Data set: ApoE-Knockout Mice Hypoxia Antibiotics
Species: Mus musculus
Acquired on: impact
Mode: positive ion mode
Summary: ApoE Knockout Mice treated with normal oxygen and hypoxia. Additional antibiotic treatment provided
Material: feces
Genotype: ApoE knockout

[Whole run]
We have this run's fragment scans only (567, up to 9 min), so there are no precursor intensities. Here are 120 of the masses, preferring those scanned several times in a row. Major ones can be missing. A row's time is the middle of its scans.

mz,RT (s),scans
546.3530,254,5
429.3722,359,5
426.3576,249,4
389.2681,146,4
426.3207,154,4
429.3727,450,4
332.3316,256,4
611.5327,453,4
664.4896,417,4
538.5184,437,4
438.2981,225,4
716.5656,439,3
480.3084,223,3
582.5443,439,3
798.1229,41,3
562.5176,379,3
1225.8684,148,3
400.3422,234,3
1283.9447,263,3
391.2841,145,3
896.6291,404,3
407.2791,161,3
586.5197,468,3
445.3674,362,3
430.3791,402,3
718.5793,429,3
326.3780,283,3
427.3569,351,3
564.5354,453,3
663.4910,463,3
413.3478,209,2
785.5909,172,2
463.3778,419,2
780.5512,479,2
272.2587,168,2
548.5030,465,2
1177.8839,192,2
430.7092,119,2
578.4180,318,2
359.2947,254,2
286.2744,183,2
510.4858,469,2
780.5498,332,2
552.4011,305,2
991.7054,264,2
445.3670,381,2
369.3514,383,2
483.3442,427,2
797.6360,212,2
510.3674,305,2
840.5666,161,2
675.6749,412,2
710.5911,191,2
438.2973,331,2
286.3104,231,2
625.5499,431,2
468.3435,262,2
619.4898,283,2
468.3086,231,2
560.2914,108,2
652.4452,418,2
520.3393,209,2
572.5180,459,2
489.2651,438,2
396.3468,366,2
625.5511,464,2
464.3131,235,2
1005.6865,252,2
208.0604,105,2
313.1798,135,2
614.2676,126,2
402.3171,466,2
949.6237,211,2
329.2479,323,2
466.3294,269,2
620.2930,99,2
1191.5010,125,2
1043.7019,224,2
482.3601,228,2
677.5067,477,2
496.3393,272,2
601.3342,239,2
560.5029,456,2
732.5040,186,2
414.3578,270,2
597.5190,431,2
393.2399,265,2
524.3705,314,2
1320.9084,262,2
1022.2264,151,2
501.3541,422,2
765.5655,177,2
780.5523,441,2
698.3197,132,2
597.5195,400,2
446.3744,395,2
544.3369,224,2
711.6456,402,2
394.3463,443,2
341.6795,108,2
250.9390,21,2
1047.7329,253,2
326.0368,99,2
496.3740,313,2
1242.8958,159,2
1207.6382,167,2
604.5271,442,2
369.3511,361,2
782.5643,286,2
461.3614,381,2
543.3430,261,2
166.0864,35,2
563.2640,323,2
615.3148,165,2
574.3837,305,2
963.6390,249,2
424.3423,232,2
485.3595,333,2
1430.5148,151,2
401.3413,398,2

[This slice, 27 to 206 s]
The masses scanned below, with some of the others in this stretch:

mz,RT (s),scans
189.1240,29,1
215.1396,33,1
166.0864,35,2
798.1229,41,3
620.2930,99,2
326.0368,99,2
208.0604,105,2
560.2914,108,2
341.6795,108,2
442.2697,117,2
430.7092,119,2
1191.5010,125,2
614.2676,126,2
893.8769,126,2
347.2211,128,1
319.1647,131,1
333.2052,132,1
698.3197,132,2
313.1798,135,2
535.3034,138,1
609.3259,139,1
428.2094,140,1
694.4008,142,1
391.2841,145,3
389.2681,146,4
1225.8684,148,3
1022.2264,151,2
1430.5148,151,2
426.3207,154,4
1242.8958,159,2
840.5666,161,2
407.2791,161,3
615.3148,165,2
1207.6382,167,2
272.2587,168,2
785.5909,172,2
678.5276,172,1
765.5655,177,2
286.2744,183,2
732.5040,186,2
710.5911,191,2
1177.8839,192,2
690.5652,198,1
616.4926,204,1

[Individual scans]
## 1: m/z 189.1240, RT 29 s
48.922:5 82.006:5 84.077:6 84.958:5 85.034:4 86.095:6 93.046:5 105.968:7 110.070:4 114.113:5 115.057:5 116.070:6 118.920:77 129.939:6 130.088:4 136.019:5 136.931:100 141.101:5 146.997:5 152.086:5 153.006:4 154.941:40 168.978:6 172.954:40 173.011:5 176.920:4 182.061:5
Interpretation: Tentative composition C8H17N2O3+. A better scan would help confirm this. Much of the strong signal is not assigned to this ion.

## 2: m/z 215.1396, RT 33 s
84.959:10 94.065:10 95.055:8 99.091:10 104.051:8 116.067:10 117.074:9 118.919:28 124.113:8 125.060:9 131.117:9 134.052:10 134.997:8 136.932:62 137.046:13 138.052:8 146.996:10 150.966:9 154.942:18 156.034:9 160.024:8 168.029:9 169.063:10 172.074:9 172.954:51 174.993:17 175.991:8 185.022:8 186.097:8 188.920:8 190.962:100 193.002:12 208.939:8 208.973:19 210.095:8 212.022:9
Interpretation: Tentative composition C10H19N2O3+. A better scan would help confirm this. Much of the strong signal is not assigned to this ion.

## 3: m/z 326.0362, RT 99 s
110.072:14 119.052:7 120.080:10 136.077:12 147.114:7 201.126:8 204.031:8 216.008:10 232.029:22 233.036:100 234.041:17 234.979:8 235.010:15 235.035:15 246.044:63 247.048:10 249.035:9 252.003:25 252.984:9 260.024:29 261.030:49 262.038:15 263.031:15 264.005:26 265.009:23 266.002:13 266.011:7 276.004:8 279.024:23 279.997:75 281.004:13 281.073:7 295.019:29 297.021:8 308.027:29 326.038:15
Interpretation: Likely Urothion, CSc1c(C(O)CO)sc2nc3nc(N)[nH]c(=O)c3nc12 (C11H11N5O3S2, [M+H]+).
Candidates for C11H11N5O3S2 [M+H]+, with the chance of each:
  Urothion, CSc1c(C(O)CO)sc2nc3nc(N)[nH]c(=O)c3nc12, p=0.76
  other, p=0.24
Peak formulas, by exact mass:
  120.080 C8H10N+
  232.029 C9H6N5OS+ (loss of C2H6O2S)
  235.010 C9H7N4S2+ (loss of C2H5NO3)
  246.044 C10H8N5OS+ (loss of CH4O2S)
  252.984 C8H5N4O2S2+ (loss of C3H7NO)
  260.024 C10H6N5O2S+
  262.038 C10H8N5O2S+ (loss of CH4OS)
  279.997 C9H6N5O2S2+ (loss of C2H6O)
  308.027 C11H10N5O2S2+ (loss of H2O)
  326.038 precursor

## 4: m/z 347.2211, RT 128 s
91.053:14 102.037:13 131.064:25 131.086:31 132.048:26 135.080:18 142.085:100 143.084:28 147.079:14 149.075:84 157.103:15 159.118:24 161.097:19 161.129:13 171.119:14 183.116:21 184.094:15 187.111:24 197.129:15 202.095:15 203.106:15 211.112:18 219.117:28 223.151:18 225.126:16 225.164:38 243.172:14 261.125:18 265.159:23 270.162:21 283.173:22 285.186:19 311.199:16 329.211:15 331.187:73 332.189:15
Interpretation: The ion is C21H31O4+. A better scan would help confirm this. Much of the strong signal is not assigned to this ion.

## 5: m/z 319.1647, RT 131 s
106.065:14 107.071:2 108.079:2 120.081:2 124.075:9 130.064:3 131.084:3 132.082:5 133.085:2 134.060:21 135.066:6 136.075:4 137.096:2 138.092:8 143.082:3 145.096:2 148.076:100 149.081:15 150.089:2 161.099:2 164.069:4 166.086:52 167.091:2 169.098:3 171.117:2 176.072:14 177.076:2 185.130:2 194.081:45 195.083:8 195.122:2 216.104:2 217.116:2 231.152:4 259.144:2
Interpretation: Likely formula C17H22N2O4 ([M+H]+, ion C17H23N2O4+).
Peak formulas, by exact mass:
  106.065 C7H8N+
  124.075 C7H10NO+
  132.082 C9H10N+
  134.060 C8H8NO+
  138.092 C8H12NO+
  148.076 C9H10NO+
  166.086 C9H12NO2+
  176.072 C10H10NO2+
  194.081 C10H12NO3+

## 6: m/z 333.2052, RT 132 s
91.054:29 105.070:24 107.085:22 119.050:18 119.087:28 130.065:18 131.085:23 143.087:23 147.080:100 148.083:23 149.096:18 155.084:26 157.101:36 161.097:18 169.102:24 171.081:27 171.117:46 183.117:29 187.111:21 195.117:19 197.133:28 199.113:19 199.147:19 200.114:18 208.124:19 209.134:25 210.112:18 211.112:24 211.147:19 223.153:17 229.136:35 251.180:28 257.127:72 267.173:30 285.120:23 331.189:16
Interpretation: Likely formula C20H28O4 ([M+H]+, ion C20H29O4+).
Candidates for C20H28O4 [M+H]+, with the chance of each:
  Epispongiadiol, CC12CCC3C(C)(CO)C(O)C(=O)CC3(C)C1CCc1cocc12, p=0.06
  C=C1C(=O)C23CCC4C(C)(C(=O)O)CCCC4(C)C2C(O)CC1C3, p=0.05
  other, p=0.89
Peak formulas, by exact mass:
  91.054 C7H7+
  105.070 C8H9+
  107.085 C8H11+
  119.050 C8H7O+
  119.087 C9H11+
  131.085 C10H11+
  147.080 C10H11O+
  149.096 C10H13O+
  157.101 C12H13+
  161.097 C11H13O+
  169.102 C13H13+
  171.081 C12H11O+
  171.117 C13H15+
  183.117 C14H15+
  187.111 C13H15O+
  197.133 C15H17+
  199.113 C14H15O+
  199.147 C15H19+
  211.147 C16H19+
  251.180 C19H23+
  267.173 C19H23O+

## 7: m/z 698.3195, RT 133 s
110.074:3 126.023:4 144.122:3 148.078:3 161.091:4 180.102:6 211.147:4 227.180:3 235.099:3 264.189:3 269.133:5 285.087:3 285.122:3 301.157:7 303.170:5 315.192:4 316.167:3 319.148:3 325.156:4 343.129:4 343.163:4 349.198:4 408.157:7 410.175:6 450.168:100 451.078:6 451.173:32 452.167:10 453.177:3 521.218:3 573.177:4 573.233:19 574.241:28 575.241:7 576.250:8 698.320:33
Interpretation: Likely formula C35H47N5O8S ([M+H]+, ion C35H48N5O8S+).
Candidates for C35H47N5O8S [M+H]+, with the chance of each:
  C=CC1=C(C)C(Cc2[nH]c(Cc3[nH]c(CC4NC(=O)C(CC)=C4C)c(C)c3CCC(=O)O)c(CCC(=O)NCCS(=O)(=O)O)c2C)NC1=O (in silico), p=0.15
  other, p=0.85
Peak formulas, by exact mass:
  180.102 C10H14NO2+
  211.147 C16H19+
  303.170 C17H23N2O3+
  315.192 C15H27N2O5+
  698.320 precursor

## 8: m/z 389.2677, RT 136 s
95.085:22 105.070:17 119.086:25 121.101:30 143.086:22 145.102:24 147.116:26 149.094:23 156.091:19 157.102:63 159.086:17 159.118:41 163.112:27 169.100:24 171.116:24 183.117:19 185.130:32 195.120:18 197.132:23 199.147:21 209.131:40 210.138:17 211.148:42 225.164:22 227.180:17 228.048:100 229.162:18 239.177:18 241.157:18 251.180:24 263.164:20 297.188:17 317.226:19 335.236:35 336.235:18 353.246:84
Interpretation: The ion is C24H37O4+.
Peak formulas, by exact mass:
  95.085 C7H11+
  105.070 C8H9+
  119.086 C9H11+
  121.101 C9H13+
  143.086 C11H11+
  145.102 C11H13+
  147.116 C11H15+
  157.102 C12H13+
  163.112 C11H15O+
  171.116 C13H15+
  183.117 C14H15+
  197.132 C15H17+
  199.147 C15H19+
  211.148 C16H19+
  225.164 C17H21+
  227.180 C17H23+
  263.164 C16H23O3+
  317.226 C24H29+
  335.236 C24H31O+ (loss of 3 H2O)
  353.246 C24H33O2+ (loss of 2 H2O)

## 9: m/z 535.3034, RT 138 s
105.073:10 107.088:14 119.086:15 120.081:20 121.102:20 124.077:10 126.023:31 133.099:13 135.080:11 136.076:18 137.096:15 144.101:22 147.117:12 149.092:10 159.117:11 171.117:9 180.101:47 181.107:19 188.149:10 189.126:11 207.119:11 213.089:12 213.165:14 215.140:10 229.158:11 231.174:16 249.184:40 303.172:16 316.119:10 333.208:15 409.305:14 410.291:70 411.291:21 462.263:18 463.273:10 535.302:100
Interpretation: Tentative composition C25H47N2O8S+. A better scan would help confirm this.
Candidates for C25H46N2O8S [M+H]+, with the chance of each:
  C[N+](C)(C)CC(CC(=O)[O-])OC(=O)CCCCCCCC=CCCCCCC(=O)NCCS(=O)(=O)O (in silico), p=0.13
  other, p=0.87
Peak formulas, by exact mass:
  105.073 C5H13S+
  119.086 C9H11+
  120.081 C8H10N+
  121.102 C9H13+
  124.077 C7H10NO+
  126.023 C2H8NO3S+
  135.080 C9H11O+
  136.076 C8H10NO+
  137.096 C9H13O+
  144.101 C7H14NO2+
  147.117 C11H15+
  149.092 C5H13N2O3+
  159.117 C12H15+
  171.117 C13H15+
  180.101 C10H14NO2+
  189.126 C13H17O+
  207.119 C13H19S+
  213.089 C6H17N2O4S+
  213.165 C16H21+
  215.140 C10H19N2O3+
  229.158 C16H21O+
  231.174 C16H23O+
  249.184 C16H25O2+
  303.172 C14H27N2O3S+
  333.208 C17H33O4S+
  409.305 C23H41N2O4+
  463.273 C23H43O7S+ (loss of C2H4N2O)
  535.302 precursor

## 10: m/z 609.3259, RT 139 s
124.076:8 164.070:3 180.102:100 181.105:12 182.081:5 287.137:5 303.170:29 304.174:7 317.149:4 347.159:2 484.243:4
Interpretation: Likely formula C33H44N4O7 ([M+H]+, ion C33H45N4O7+). Likely class: Tetrapyrroles and derivatives.
Peak formulas, by exact mass:
  124.076 C7H10NO+
  180.102 C10H14NO2+
  182.081 C9H12NO3+
  303.170 C17H23N2O3+
  317.149 C17H21N2O4+
  484.243 C26H34N3O6+

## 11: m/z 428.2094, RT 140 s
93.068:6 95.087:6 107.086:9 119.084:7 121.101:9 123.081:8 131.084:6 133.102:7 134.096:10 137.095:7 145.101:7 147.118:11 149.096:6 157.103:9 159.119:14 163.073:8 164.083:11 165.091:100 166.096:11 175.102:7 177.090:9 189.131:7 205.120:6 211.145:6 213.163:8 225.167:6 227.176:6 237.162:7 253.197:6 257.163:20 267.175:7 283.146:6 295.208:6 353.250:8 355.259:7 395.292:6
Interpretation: Likely formula C21H33NO6S ([M+H]+, ion C21H34NO6S+).
Candidates for C21H33NO6S [M+H]+, with the chance of each:
  Cc1c(C)c2c(c(C)c1O)CCC(C)(CCCC(C)C(=O)NCCS(=O)(=O)O)O2 (in silico), p=0.12
  other, p=0.88
Peak formulas, by exact mass:
  95.087 C7H11+
  107.086 C8H11+
  121.101 C9H13+
  123.081 C8H11O+
  133.102 C10H13+
  134.096 C9H12N+
  145.101 C11H13+
  147.118 C11H15+
  149.096 C10H13O+
  165.091 C10H13O2+
  177.090 C11H13O2+
  189.131 C10H21OS+
  213.163 C16H21+
  225.167 C14H25S+
  237.162 C18H21+
  253.197 C16H29S+
  267.175 C19H23O+
  295.208 C18H31OS+

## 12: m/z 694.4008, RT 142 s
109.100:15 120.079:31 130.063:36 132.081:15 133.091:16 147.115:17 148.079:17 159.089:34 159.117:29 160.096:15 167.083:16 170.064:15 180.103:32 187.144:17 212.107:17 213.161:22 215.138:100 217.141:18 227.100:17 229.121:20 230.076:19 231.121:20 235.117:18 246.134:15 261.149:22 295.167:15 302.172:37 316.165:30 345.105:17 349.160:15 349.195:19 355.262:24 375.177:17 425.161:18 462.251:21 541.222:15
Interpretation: By mass alone: 159.117 C12H15+, 132.081 C9H10N+.

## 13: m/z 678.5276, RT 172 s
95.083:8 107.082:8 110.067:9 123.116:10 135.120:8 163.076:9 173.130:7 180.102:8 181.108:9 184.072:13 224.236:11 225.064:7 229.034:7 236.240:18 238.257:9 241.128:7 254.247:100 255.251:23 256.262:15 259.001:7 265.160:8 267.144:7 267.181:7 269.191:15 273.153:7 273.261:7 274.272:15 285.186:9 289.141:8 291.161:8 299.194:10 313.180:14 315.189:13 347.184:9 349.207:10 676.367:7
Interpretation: A weak lead: HexCer 34:3;O2, C40H73NO8, [M+H-H2O]+.
Peak formulas, by exact mass:
  123.116 C9H15+
  163.076 C10H11O2+
  180.102 C10H14NO2+
  181.108 C7H17O5+
  224.236 C15H30N+
  229.034 C9H9O7+
  241.128 C9H21O7+
  254.247 C16H32NO+
  256.262 C16H34NO+
  265.160 C19H21O+
  267.144 C11H23O7+
  267.181 C12H27O6+
  269.191 C19H25O+
  274.272 C16H36NO2+
  285.186 C19H25O2+
  289.141 C17H21O4+
  313.180 C20H25O3+
  347.184 C20H27O5+

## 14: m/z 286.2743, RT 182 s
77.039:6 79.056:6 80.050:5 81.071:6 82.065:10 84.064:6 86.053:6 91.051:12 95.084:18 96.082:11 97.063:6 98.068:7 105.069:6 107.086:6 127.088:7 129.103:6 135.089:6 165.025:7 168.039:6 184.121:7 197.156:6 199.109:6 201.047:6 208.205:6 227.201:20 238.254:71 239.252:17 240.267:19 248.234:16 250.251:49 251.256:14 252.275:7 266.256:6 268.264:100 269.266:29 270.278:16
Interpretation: Likely formula C17H35NO2 ([M+H]+, ion C17H36NO2+).
Peak formulas, by exact mass:
  77.039 C6H5+
  80.050 C5H6N+
  81.071 C6H9+
  82.065 C5H8N+
  95.084 C7H11+
  96.082 C6H10N+
  105.069 C8H9+
  107.086 C8H11+
  208.205 C14H26N+
  227.201 C14H27O2+ (loss of C3H9N)
  238.254 C16H32N+ (loss of CH4O2)
  240.267 C16H34N+ (loss of CH2O2)
  250.251 C17H32N+ (loss of 2 H2O)
  268.264 C17H34NO+ (loss of H2O)

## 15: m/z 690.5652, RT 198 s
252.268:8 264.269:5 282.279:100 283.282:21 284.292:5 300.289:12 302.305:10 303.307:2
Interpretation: Formula candidates: C42H76NO6+, score 0.72. Under C42H76NO6+: peaks explained: 302.305 C18H40NO2+, 300.289 C18H38NO2+, 282.279 C18H36NO+, 264.269 C18H34N+, 252.268 C17H34N+.

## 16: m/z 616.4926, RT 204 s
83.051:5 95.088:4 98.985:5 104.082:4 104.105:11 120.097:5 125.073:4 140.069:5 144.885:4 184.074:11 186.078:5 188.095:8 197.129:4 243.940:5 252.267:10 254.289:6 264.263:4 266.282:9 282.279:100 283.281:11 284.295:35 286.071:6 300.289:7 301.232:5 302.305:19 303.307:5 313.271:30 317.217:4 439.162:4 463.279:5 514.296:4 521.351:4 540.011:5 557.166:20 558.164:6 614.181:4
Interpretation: Tentative composition C38H66NO5+.
Peak formulas, by exact mass:
  252.267 C17H34N+
  266.282 C18H36N+
  282.279 C18H36NO+
  284.295 C18H38NO+
  300.289 C18H38NO2+
  302.305 C18H40NO2+
  313.271 C19H37O3+

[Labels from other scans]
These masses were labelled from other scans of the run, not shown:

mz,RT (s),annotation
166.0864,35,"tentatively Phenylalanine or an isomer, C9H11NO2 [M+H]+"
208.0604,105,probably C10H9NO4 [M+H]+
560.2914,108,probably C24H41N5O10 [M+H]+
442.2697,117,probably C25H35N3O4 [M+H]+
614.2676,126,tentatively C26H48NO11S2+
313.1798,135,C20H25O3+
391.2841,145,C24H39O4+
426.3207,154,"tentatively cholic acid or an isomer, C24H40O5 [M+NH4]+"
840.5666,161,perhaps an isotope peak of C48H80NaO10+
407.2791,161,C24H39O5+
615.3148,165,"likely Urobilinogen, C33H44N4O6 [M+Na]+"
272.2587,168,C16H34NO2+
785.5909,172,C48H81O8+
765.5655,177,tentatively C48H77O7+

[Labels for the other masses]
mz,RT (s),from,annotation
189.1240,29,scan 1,tentatively C8H17N2O3+ (the spectrum may be mixed)
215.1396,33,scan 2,tentatively C10H19N2O3+ (the spectrum may be mixed)
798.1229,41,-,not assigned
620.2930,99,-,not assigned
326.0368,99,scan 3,"likely Urothion, C11H11N5O3S2 [M+H]+"
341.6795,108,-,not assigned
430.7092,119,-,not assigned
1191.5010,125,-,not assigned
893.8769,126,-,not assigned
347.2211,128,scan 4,probably C21H31O4+ (the spectrum may be mixed)
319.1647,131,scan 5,probably C17H22N2O4 [M+H]+
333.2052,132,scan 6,probably C20H28O4 [M+H]+
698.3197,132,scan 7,probably C35H47N5O8S [M+H]+
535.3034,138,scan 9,tentatively C25H47N2O8S+
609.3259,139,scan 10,probably C33H44N4O7 [M+H]+
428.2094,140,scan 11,probably C21H33NO6S [M+H]+
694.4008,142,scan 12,not assigned
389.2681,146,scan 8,C24H37O4+
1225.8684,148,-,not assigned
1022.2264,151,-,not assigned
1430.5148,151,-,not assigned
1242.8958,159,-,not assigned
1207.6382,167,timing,probably [2M+Na]+ of the molecule that gives 615.3148 (likely Urobilinogen)
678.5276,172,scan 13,"tentatively HexCer 34:3;O2, C40H73NO8 [M+H-H2O]+"
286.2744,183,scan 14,probably C17H35NO2 [M+H]+
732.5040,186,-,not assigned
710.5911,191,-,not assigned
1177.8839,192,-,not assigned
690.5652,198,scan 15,not assigned
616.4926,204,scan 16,tentatively C38H66NO5+

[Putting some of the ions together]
- At 165 s, 2 masses probably come from one molecule, likely Urobilinogen (C33H44N4O6): 615.3148 [M+Na]+ and 1207.6382 [2M+Na]+.